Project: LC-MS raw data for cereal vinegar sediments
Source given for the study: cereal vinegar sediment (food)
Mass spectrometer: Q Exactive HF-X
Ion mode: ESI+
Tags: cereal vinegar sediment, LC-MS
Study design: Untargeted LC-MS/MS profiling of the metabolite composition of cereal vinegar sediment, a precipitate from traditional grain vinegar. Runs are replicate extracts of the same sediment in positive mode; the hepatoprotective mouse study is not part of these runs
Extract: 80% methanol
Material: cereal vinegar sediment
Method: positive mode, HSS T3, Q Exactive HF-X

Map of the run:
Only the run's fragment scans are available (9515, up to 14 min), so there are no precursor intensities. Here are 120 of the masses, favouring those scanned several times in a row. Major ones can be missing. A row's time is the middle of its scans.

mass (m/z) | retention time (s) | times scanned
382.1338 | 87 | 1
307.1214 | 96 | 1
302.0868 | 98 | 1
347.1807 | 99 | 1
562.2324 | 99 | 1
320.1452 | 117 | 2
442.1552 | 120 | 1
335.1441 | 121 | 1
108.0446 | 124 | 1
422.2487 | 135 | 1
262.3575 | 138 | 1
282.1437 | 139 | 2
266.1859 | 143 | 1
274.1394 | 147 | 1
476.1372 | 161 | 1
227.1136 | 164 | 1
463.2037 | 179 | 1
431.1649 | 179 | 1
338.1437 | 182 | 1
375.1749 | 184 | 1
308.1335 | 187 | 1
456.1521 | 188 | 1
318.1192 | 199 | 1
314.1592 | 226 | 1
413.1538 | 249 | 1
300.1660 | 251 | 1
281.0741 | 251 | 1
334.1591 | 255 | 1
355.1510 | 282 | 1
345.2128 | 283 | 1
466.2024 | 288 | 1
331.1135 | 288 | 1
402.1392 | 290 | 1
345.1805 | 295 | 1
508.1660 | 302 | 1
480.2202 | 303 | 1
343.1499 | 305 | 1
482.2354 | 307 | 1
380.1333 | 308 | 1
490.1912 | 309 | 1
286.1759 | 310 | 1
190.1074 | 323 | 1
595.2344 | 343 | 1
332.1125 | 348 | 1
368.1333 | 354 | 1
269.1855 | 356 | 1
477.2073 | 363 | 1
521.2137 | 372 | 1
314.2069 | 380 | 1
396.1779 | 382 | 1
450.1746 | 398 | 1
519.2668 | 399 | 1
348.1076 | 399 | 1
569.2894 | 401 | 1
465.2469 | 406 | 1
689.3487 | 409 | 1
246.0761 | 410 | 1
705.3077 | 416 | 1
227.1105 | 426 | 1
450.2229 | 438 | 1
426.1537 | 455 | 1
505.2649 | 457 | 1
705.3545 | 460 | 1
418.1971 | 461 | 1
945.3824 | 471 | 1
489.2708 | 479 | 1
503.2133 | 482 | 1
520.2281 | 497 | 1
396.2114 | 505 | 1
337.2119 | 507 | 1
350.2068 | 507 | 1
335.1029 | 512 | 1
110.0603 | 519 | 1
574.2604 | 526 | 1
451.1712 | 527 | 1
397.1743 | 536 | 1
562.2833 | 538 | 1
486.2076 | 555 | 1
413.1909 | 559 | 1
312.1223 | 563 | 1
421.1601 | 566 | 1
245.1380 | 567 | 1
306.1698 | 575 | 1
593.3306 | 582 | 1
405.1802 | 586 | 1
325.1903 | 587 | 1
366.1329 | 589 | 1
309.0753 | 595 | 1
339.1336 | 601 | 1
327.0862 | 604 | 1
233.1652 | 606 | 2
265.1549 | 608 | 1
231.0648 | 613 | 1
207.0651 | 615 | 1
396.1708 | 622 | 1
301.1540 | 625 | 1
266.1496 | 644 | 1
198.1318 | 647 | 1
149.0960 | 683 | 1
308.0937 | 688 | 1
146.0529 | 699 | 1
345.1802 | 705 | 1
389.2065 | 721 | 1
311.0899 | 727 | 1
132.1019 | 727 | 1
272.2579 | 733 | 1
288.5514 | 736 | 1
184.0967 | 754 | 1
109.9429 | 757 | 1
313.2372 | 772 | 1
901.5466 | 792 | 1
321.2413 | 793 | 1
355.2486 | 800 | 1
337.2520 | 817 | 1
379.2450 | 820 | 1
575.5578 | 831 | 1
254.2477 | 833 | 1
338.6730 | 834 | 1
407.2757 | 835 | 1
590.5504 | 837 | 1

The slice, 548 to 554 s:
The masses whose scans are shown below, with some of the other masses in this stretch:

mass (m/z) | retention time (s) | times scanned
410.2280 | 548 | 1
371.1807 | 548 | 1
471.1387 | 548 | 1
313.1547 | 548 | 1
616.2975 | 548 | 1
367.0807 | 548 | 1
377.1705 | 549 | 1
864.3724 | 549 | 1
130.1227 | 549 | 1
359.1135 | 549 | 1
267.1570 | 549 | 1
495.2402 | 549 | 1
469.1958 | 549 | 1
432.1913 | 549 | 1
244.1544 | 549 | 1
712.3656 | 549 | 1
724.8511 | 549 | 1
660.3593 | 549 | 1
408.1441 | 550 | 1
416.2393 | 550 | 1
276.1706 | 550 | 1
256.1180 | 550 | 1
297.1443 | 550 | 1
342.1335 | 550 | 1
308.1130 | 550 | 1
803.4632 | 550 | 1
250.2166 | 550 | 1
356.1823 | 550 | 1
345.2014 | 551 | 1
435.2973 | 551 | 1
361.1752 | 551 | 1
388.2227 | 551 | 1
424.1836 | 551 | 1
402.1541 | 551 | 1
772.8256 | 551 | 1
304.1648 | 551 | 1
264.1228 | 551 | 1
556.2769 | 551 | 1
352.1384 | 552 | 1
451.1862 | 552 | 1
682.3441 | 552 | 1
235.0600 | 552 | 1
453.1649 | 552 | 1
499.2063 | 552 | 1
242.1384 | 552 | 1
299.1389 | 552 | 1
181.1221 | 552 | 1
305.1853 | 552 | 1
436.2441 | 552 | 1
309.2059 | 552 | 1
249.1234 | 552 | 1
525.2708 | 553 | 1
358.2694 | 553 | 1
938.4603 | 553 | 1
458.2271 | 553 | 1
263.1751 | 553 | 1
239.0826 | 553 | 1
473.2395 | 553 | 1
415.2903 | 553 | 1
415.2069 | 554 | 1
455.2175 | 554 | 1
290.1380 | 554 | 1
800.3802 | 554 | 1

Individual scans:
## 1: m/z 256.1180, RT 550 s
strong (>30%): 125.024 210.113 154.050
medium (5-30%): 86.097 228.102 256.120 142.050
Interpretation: Likely formula C12H17NO5 ([M+H]+, ion C12H18NO5+). Likely class: Carboxylic acids and derivatives.
Annotated peaks:
- 256.120 = C12H18NO5+ precursor
- 210.113 = C11H16NO3+ (CH2O2 lost)
- 154.050 = C7H8NO3+ (C5H10O2 lost)
- 142.050 = C6H8NO3+ (C6H10O2 lost)
- 125.024 = C6H5O3+ (C6H13NO2 lost)
- 86.097 = C5H12N+ (C7H6O5 lost)

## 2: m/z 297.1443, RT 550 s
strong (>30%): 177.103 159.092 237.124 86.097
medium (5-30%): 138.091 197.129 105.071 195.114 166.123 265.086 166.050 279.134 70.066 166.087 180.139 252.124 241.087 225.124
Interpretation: Composition C14H21N2O5+; not identified further.
Annotated peaks:
- 279.134 = C14H19N2O4+ (H2O lost)
- 252.124 = C13H18NO4+ (CH3NO lost)
- 237.124 = C12H17N2O3+ (C2H4O2 lost)
- 225.124 = C11H17N2O3+ (C3H4O2 lost)
- 197.129 = C10H17N2O2+ (C4H4O3 lost)
- 195.114 = C10H15N2O2+ (C4H6O3 lost)
- 180.139 = C11H18NO+ (C3H3NO4 lost)
- 177.103 = C10H13N2O+ (C4H8O4 lost)
- 166.123 = C10H16NO+ (C4H5NO4 lost)
- 166.087 = C9H12NO2+ (C5H9NO3 lost)
- 166.050 = C8H8NO3+ (C6H13NO2 lost)
- 159.092 = C10H11N2+ (C4H10O5 lost)
- 138.091 = C8H12NO+ (C6H9NO4 lost)
- 105.071 = C8H9+ (C6H12N2O5 lost)
- 86.097 = C5H12N+
- 70.066 = C4H8N+

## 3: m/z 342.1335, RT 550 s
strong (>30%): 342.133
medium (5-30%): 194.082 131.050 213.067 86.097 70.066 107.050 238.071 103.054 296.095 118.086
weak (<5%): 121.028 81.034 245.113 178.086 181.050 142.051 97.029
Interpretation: Best ion formula, uncertain: C19H20NO5+. This scan alone may not settle the call.
Annotated peaks:
- 342.133 = C19H20NO5+ precursor
- 194.082 = C10H12NO3+ (C9H8O2 lost)
- 181.050 = C9H9O4+ (C10H11NO lost)
- 178.086 = C10H12NO2+ (C9H8O3 lost)
- 142.051 = C6H8NO3+
- 131.050 = C9H7O+
- 121.028 = C7H5O2+
- 118.086 = C5H12NO2+
- 107.050 = C7H7O+
- 103.054 = C8H7+
- 97.029 = C5H5O2+
- 86.097 = C5H12N+
- 81.034 = C5H5O+
- 70.066 = C4H8N+

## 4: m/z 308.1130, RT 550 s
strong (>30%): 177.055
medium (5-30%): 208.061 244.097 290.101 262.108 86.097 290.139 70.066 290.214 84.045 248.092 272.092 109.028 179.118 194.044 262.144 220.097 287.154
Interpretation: Likely formula C15H17NO6 ([M+H]+, ion C15H18NO6+).
Annotated peaks:
- 262.108 = C14H16NO4+ (CH2O2 lost)
- 248.092 = C13H14NO4+ (C2H4O2 lost)
- 220.097 = C12H14NO3+ (C3H4O3 lost)
- 208.061 = C10H10NO4+ (C5H8O2 lost)
- 177.055 = C10H9O3+ (C5H9NO3 lost)
- 109.028 = C6H5O2+ (C9H13NO4 lost)
- 86.097 = C5H12N+
- 84.045 = C4H6NO+
- 70.066 = C4H8N+

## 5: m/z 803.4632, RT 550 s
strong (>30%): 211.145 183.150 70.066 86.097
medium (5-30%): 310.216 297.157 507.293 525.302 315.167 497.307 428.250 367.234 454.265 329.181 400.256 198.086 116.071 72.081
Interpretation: Best ion formula, uncertain: C39H63N8O10+.
Annotated peaks:
- 525.302 = C19H41N8O9+
- 454.265 = C16H36N7O8+
- 367.234 = C17H35O8+
- 329.181 = C13H29O9+
- 297.157 = C13H21N4O4+
- 211.145 = C11H19N2O2+
- 183.150 = C10H19N2O+
- 116.071 = C5H10NO2+
- 86.097 = C5H12N+
- 72.081 = C4H10N+
- 70.066 = C4H8N+

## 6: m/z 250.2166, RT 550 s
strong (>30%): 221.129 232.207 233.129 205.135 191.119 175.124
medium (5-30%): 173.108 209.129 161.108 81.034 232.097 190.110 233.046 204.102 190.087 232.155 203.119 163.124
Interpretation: Best ion formula, uncertain: C16H28NO+. Much of the strong signal is not assigned to this ion.

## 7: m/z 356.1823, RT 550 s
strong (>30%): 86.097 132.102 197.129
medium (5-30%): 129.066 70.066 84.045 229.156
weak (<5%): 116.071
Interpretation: Low-mass fragments fit 132.102 C6H14NO2+, 129.066 C5H9N2O2+, 86.097 C5H12N+, 84.045 C4H6NO+, 70.066 C4H8N+. Commonly read as 86.097 (leucine or isoleucine immonium), though other structures fit. Formula: undetermined. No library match.

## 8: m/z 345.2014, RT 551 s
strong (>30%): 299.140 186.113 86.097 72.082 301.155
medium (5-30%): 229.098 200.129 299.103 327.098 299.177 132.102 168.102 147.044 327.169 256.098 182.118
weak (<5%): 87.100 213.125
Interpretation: Likely formula C16H28N2O6 ([M+H]+, ion C16H29N2O6+). Likely class: Carboxylic acids and derivatives. This scan alone may not settle the call.
Annotated peaks:
- 229.098 = C13H13N2O2+
- 213.125 = C10H17N2O3+ (C6H12O3 lost)
- 200.129 = C10H18NO3+ (C6H11NO3 lost)
- 186.113 = C9H16NO3+ (C7H13NO3 lost)
- 182.118 = C10H16NO2+ (C6H13NO4 lost)
- 168.102 = C9H14NO2+ (C7H15NO4 lost)
- 147.044 = C9H7O2+
- 132.102 = C6H14NO2+
- 86.097 = C5H12N+
- 72.082 = C4H10N+

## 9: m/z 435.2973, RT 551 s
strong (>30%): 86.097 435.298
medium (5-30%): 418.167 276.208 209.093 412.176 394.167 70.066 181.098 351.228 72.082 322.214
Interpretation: Low-mass fragments fit 86.097 C5H12N+, 72.082 C4H10N+, 70.066 C4H8N+. Commonly read as 86.097 (leucine or isoleucine immonium), though other structures fit. Formula: undetermined. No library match.

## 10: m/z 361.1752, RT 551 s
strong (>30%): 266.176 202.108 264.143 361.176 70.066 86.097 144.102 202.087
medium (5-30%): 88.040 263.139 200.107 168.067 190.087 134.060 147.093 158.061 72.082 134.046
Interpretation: Likely formula C19H24N2O5 ([M+H]+, ion C19H25N2O5+).
Annotated peaks:
- 361.176 = C19H25N2O5+ precursor
- 202.108 = C9H16NO4+ (C10H9NO lost)
- 202.087 = C12H12NO2+ (C7H13NO3 lost)
- 200.107 = C13H14NO+ (C6H11NO4 lost)
- 190.087 = C11H12NO2+ (C8H13NO3 lost)
- 168.067 = C8H10NO3+ (C11H15NO2 lost)
- 158.061 = C10H8NO+
- 147.093 = C9H11N2+
- 144.102 = C7H14NO2+
- 134.060 = C8H8NO+
- 134.046 = C4H8NO4+
- 88.040 = C3H6NO2+
- 86.097 = C5H12N+
- 72.082 = C4H10N+
- 70.066 = C4H8N+

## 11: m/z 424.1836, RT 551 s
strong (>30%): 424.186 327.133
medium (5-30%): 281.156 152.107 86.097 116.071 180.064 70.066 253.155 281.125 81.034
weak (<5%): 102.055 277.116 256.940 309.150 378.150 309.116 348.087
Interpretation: Likely formula C21H27N3O5 ([M+Na]+, ion C21H27N3NaO5+). Another ion of the same compound would help confirm this.
Annotated peaks:
- 424.186 = C21H27N3NaO5+ precursor
- 327.133 = C16H20N2NaO4+ (C5H7NO lost)
- 309.150 = C20H21O3+ (CH6N3NaO2 lost)
- 281.156 = C19H21O2+ (C2H6N3NaO3 lost)
- 277.116 = C12H18N2NaO4+ (C9H9NO lost)
- 253.155 = C13H21N2O3+ (C8H6NNaO2 lost)
- 180.064 = C7H11NNaO3+
- 152.107 = C9H14NO+
- 116.071 = C5H10NO2+
- 102.055 = C4H8NO2+
- 86.097 = C5H12N+
- 81.034 = C5H5O+
- 70.066 = C4H8N+

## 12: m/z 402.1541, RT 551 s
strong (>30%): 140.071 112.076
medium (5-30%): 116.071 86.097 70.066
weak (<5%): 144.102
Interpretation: Low-mass fragments fit 140.071 C7H10NO2+, 116.071 C5H10NO2+, 112.076 C6H10NO+, 86.097 C5H12N+, 70.066 C4H8N+. Formula: undetermined. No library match.

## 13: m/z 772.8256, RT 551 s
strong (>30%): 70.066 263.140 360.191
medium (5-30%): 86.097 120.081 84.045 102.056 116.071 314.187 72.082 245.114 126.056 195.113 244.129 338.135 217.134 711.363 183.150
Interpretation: Low-mass fragments fit 126.056 C6H8NO2+, 120.081 C8H10N+, 116.071 C5H10NO2+, 102.056 C4H8NO2+, 86.097 C5H12N+, 84.045 C4H6NO+, 72.082 C4H10N+, 70.066 C4H8N+. Commonly read as 70.066 (proline immonium), though other structures fit. Formula: undetermined. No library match.

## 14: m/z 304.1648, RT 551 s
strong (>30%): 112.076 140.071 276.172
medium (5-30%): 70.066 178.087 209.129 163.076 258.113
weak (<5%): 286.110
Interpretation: Best ion formula, uncertain: C16H22N3O3+.
Ranked candidates for C16H21N3O3 [M+H]+:
- 17% CC(=O)N1CCCC1C(=O)NC(Cc1ccccc1)C(N)=O
- 83% none of these
Annotated peaks:
- 276.172 = C15H22N3O2+ (CO lost)
- 258.113 = C15H16NO3+ (CH6N2 lost)
- 209.129 = C11H17N2O2+ (C5H5NO lost)
- 178.087 = C10H12NO2+ (C6H10N2O lost)
- 163.076 = C10H11O2+ (C6H11N3O lost)
- 140.071 = C7H10NO2+ (C9H12N2O lost)
- 112.076 = C6H10NO+ (C10H12N2O2 lost)
- 70.066 = C4H8N+

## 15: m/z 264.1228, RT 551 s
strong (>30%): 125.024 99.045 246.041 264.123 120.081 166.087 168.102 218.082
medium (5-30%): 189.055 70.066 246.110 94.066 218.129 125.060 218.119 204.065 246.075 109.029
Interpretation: Tentatively 2-(4-oxopentanoylamino)-3-phenylpropanoic acid, CC(=O)CCC(=O)NC(Cc1ccccc1)C(=O)O or a related isomer (C14H17NO4, [M+H]+). Likely class: Carboxylic acids and derivatives.
Ranked candidates for C14H17NO4 [M+H]+:
- 29% 2-(4-oxopentanoylamino)-3-phenylpropanoic acid, CC(=O)CCC(=O)NC(Cc1ccccc1)C(=O)O
- 71% none of these
Annotated peaks:
- 264.123 = C14H18NO4+ precursor
- 218.119 = C13H16NO2+ (CH2O2 lost)
- 218.082 = C12H12NO3+ (C2H6O lost)
- 189.055 = C11H9O3+ (C3H9NO lost)
- 168.102 = C9H14NO2+ (C5H4O2 lost)
- 166.087 = C9H12NO2+ (C5H6O2 lost)
- 125.060 = C7H9O2+ (C7H9NO2 lost)
- 125.024 = C6H5O3+ (C8H13NO lost)
- 120.081 = C8H10N+ (C6H8O4 lost)
- 109.029 = C6H5O2+ (C8H13NO2 lost)
- 99.045 = C5H7O2+ (C9H11NO2 lost)
- 94.066 = C6H8N+ (C8H10O4 lost)
- 70.066 = C4H8N+ (C10H10O4 lost)

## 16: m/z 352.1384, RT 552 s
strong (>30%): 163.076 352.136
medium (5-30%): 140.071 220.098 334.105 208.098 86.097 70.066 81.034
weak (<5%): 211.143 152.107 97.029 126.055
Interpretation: Precursor loses C5H8O4 to 220.098. Low-mass fragments fit 140.071 C7H10NO2+, 86.097 C5H12N+, 81.034 C5H5O+, 70.066 C4H8N+. Formula: undetermined. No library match.

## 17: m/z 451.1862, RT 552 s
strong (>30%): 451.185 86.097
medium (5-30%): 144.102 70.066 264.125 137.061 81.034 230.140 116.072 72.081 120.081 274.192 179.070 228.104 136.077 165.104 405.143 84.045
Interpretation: Low-mass fragments fit 144.102 C7H14NO2+, 137.061 C8H9O2+, 136.077 C8H10NO+, 120.081 C8H10N+, 116.072 C5H10NO2+, 86.097 C5H12N+, 84.045 C4H6NO+, 81.034 C5H5O+, 72.081 C4H10N+, 70.066 C4H8N+. Commonly read as 136.077 (tyrosine immonium), 120.081 (phenylalanine immonium), 86.097 (leucine or isoleucine immonium), though other structures fit. Formula: undetermined. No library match.

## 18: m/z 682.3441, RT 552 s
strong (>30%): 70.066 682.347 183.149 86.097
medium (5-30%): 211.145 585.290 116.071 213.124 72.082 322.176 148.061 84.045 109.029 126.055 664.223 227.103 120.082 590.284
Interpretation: Low-mass fragments fit 120.082 C8H10N+, 116.071 C5H10NO2+, 109.029 C6H5O2+, 86.097 C5H12N+, 84.045 C4H6NO+, 72.082 C4H10N+, 70.066 C4H8N+. Commonly read as 86.097 (leucine or isoleucine immonium), 70.066 (proline immonium), though other structures fit. Formula: undetermined. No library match.

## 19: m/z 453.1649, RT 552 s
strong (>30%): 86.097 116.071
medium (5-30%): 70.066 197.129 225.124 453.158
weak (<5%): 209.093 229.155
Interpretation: Tentative formulas, best first: C24H25N2O7+ 0.81; C16H29N4O9S+ 0.09. The first would be C24H24N2O7 as [M+H]+. Assuming C24H25N2O7+: assigned ions: 225.124 C11H17N2O3+, 209.093 C10H13N2O3+, 197.129 C10H17N2O2+, 116.071 C5H10NO2+, 86.097 C5H12N+, 70.066 C4H8N+. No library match.

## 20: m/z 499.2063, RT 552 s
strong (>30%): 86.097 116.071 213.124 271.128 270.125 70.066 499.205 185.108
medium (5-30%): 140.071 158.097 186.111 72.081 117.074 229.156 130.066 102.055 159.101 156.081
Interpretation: Low-mass fragments fit 158.097 C11H12N+, 156.081 C11H10N+, 140.071 C7H10NO2+, 130.066 C9H8N+, 116.071 C5H10NO2+, 102.055 C4H8NO2+, 86.097 C5H12N+, 72.081 C4H10N+, 70.066 C4H8N+. Commonly read as 86.097 (leucine or isoleucine immonium), 70.066 (proline immonium), though other structures fit. Formula: undetermined. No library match.

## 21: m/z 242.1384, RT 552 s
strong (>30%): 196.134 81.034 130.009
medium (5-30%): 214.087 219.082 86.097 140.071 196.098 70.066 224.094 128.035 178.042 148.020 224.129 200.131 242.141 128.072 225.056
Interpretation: Composition C12H20NO4+; not identified further. Likely class: Carboxylic acids and derivatives.
Annotated peaks:
- 242.141 = C12H20NO4+ precursor
- 224.129 = C12H18NO3+ (H2O lost)
- 196.134 = C11H18NO2+ (CH2O2 lost)
- 196.098 = C10H14NO3+ (C2H6O lost)
- 140.071 = C7H10NO2+ (C5H10O2 lost)
- 128.072 = C6H10NO2+ (C6H10O2 lost)
- 128.035 = C5H6NO3+ (C7H14O lost)
- 86.097 = C5H12N+ (C7H8O4 lost)
- 81.034 = C5H5O+ (C7H15NO3 lost)
- 70.066 = C4H8N+ (C8H12O4 lost)

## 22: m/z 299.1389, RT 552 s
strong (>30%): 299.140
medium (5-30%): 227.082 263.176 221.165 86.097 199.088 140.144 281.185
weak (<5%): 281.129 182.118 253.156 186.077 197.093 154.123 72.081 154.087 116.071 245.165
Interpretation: Composition C17H19N2O3+; not identified further. Another ion of the same compound would help confirm this.

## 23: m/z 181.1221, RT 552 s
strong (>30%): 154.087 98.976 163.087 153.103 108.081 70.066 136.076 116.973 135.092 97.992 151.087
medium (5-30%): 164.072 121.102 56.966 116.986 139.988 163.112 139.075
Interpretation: Precursor loses H2O to 163.112, C3H6 to 139.075, C2H4O2 to 121.102. Low-mass fragments fit 153.103 C8H13N2O+, 151.087 C8H11N2O+, 136.076 C8H10NO+, 135.092 C8H11N2+, 121.102 C9H13+, 108.081 C7H10N+. Commonly read as 136.076 (tyrosine immonium), though other structures fit. Formula: undetermined. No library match.

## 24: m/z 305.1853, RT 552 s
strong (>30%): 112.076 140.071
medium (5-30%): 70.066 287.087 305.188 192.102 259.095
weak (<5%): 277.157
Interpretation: Best ion formula, uncertain: C17H25N2O3+. Another ion of the same compound would help confirm this.
Annotated peaks:
- 305.188 = C17H25N2O3+ precursor
- 192.102 = C11H14NO2+ (C6H11NO lost)
- 140.071 = C7H10NO2+ (C10H15NO lost)
- 112.076 = C6H10NO+ (C11H15NO2 lost)
- 70.066 = C4H8N+

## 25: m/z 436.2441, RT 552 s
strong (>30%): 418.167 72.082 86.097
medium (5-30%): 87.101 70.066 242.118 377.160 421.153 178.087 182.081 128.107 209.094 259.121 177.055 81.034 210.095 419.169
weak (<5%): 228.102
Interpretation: Low-mass fragments fit 128.107 C7H14NO+, 86.097 C5H12N+, 81.034 C5H5O+, 72.082 C4H10N+. Commonly read as 86.097 (leucine or isoleucine immonium), though other structures fit. Formula: undetermined. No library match.

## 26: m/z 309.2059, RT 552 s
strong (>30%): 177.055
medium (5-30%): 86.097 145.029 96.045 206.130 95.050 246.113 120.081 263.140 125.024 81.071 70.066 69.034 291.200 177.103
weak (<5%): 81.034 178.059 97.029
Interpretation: Low-mass fragments fit 125.024 C6H5O3+, 120.081 C8H10N+, 96.045 C5H6NO+, 95.050 C6H7O+, 86.097 C5H12N+, 81.071 C6H9+, 70.066 C4H8N+, 69.034 C4H5O+. Formula: undetermined. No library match.

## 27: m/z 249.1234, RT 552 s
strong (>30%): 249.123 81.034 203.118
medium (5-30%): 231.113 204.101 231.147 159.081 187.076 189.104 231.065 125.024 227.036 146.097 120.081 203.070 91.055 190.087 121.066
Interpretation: Likely formula C13H16N2O3 ([M+H]+, ion C13H17N2O3+).
Ranked candidates for C13H13NO3 [M+NH4]+:
- 15% 2-(furan-2-ylmethylamino)-2-phenylacetic acid, O=C(O)C(NCc1ccco1)c1ccccc1
- 85% none of these
Annotated peaks:
- 249.123 = C13H17N2O3+ precursor
- 231.113 = C13H15N2O2+ (H2O lost)
- 203.118 = C12H15N2O+ (CH2O2 lost)
- 190.087 = C11H12NO2+ (C2H5NO lost)
- 189.104 = C11H13N2O+ (C2H4O2 lost)
- 187.076 = C12H11O2+ (CH6N2O lost)
- 159.081 = C11H11O+ (C2H6N2O2 lost)
- 146.097 = C10H12N+ (C3H5NO3 lost)
- 125.024 = C6H5O3+ (C7H12N2 lost)
- 121.066 = C8H9O+ (C5H8N2O2 lost)
- 120.081 = C8H10N+ (C5H7NO3 lost)
- 91.055 = C7H7+ (C6H10N2O3 lost)
- 81.034 = C5H5O+ (C8H12N2O2 lost)

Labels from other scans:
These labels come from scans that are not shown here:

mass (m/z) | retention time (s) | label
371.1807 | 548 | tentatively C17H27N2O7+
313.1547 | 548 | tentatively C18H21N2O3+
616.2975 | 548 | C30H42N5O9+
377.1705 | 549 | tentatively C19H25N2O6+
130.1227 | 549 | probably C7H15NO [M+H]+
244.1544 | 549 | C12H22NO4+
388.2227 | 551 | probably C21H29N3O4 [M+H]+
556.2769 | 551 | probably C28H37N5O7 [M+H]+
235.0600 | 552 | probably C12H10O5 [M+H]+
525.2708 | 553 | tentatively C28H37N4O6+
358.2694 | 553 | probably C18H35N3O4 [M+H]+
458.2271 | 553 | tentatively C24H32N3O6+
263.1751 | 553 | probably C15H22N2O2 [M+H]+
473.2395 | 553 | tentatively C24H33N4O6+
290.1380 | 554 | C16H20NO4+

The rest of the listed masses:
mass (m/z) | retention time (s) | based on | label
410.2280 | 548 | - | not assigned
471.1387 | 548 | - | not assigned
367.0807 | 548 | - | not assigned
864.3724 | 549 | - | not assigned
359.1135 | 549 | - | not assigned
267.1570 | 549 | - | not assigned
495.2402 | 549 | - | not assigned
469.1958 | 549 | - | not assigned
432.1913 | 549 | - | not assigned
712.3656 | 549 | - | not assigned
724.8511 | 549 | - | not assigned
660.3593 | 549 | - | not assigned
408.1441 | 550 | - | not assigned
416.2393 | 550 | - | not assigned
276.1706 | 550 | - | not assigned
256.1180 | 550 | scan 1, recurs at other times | probably C12H17NO5 [M+H]+ (perhaps background, or a peak's tail)
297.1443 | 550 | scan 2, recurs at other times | C14H21N2O5+ (perhaps background, or a peak's tail)
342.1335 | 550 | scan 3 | tentatively C19H20NO5+
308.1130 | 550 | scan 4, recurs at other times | probably C15H17NO6 [M+H]+ (perhaps background, or a peak's tail)
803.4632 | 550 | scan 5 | tentatively C39H63N8O10+
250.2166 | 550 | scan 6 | tentatively C16H28NO+ (the spectrum may be mixed)
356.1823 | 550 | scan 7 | not assigned
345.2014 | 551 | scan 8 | probably C16H28N2O6 [M+H]+
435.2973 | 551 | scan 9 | not assigned
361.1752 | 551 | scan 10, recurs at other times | probably C19H24N2O5 [M+H]+ (perhaps background, or a peak's tail)
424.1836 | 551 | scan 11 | probably C21H27N3O5 [M+Na]+
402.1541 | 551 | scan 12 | not assigned
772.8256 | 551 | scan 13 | not assigned
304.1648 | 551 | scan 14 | tentatively C16H22N3O3+
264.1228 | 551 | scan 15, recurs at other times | tentatively 2-(4-oxopentanoylamino)-3-phenylpropanoic acid or an isomer, C14H17NO4 [M+H]+ (perhaps background, or a peak's tail)
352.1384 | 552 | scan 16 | not assigned
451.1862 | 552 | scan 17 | not assigned
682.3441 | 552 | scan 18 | not assigned
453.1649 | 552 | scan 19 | not assigned
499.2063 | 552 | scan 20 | not assigned
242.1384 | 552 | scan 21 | C12H20NO4+
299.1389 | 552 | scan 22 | probably C17H19N2O3+
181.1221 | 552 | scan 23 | not assigned
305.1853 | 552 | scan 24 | tentatively C17H25N2O3+
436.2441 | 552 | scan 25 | not assigned
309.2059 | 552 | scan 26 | not assigned
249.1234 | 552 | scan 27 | probably C13H16N2O3 [M+H]+
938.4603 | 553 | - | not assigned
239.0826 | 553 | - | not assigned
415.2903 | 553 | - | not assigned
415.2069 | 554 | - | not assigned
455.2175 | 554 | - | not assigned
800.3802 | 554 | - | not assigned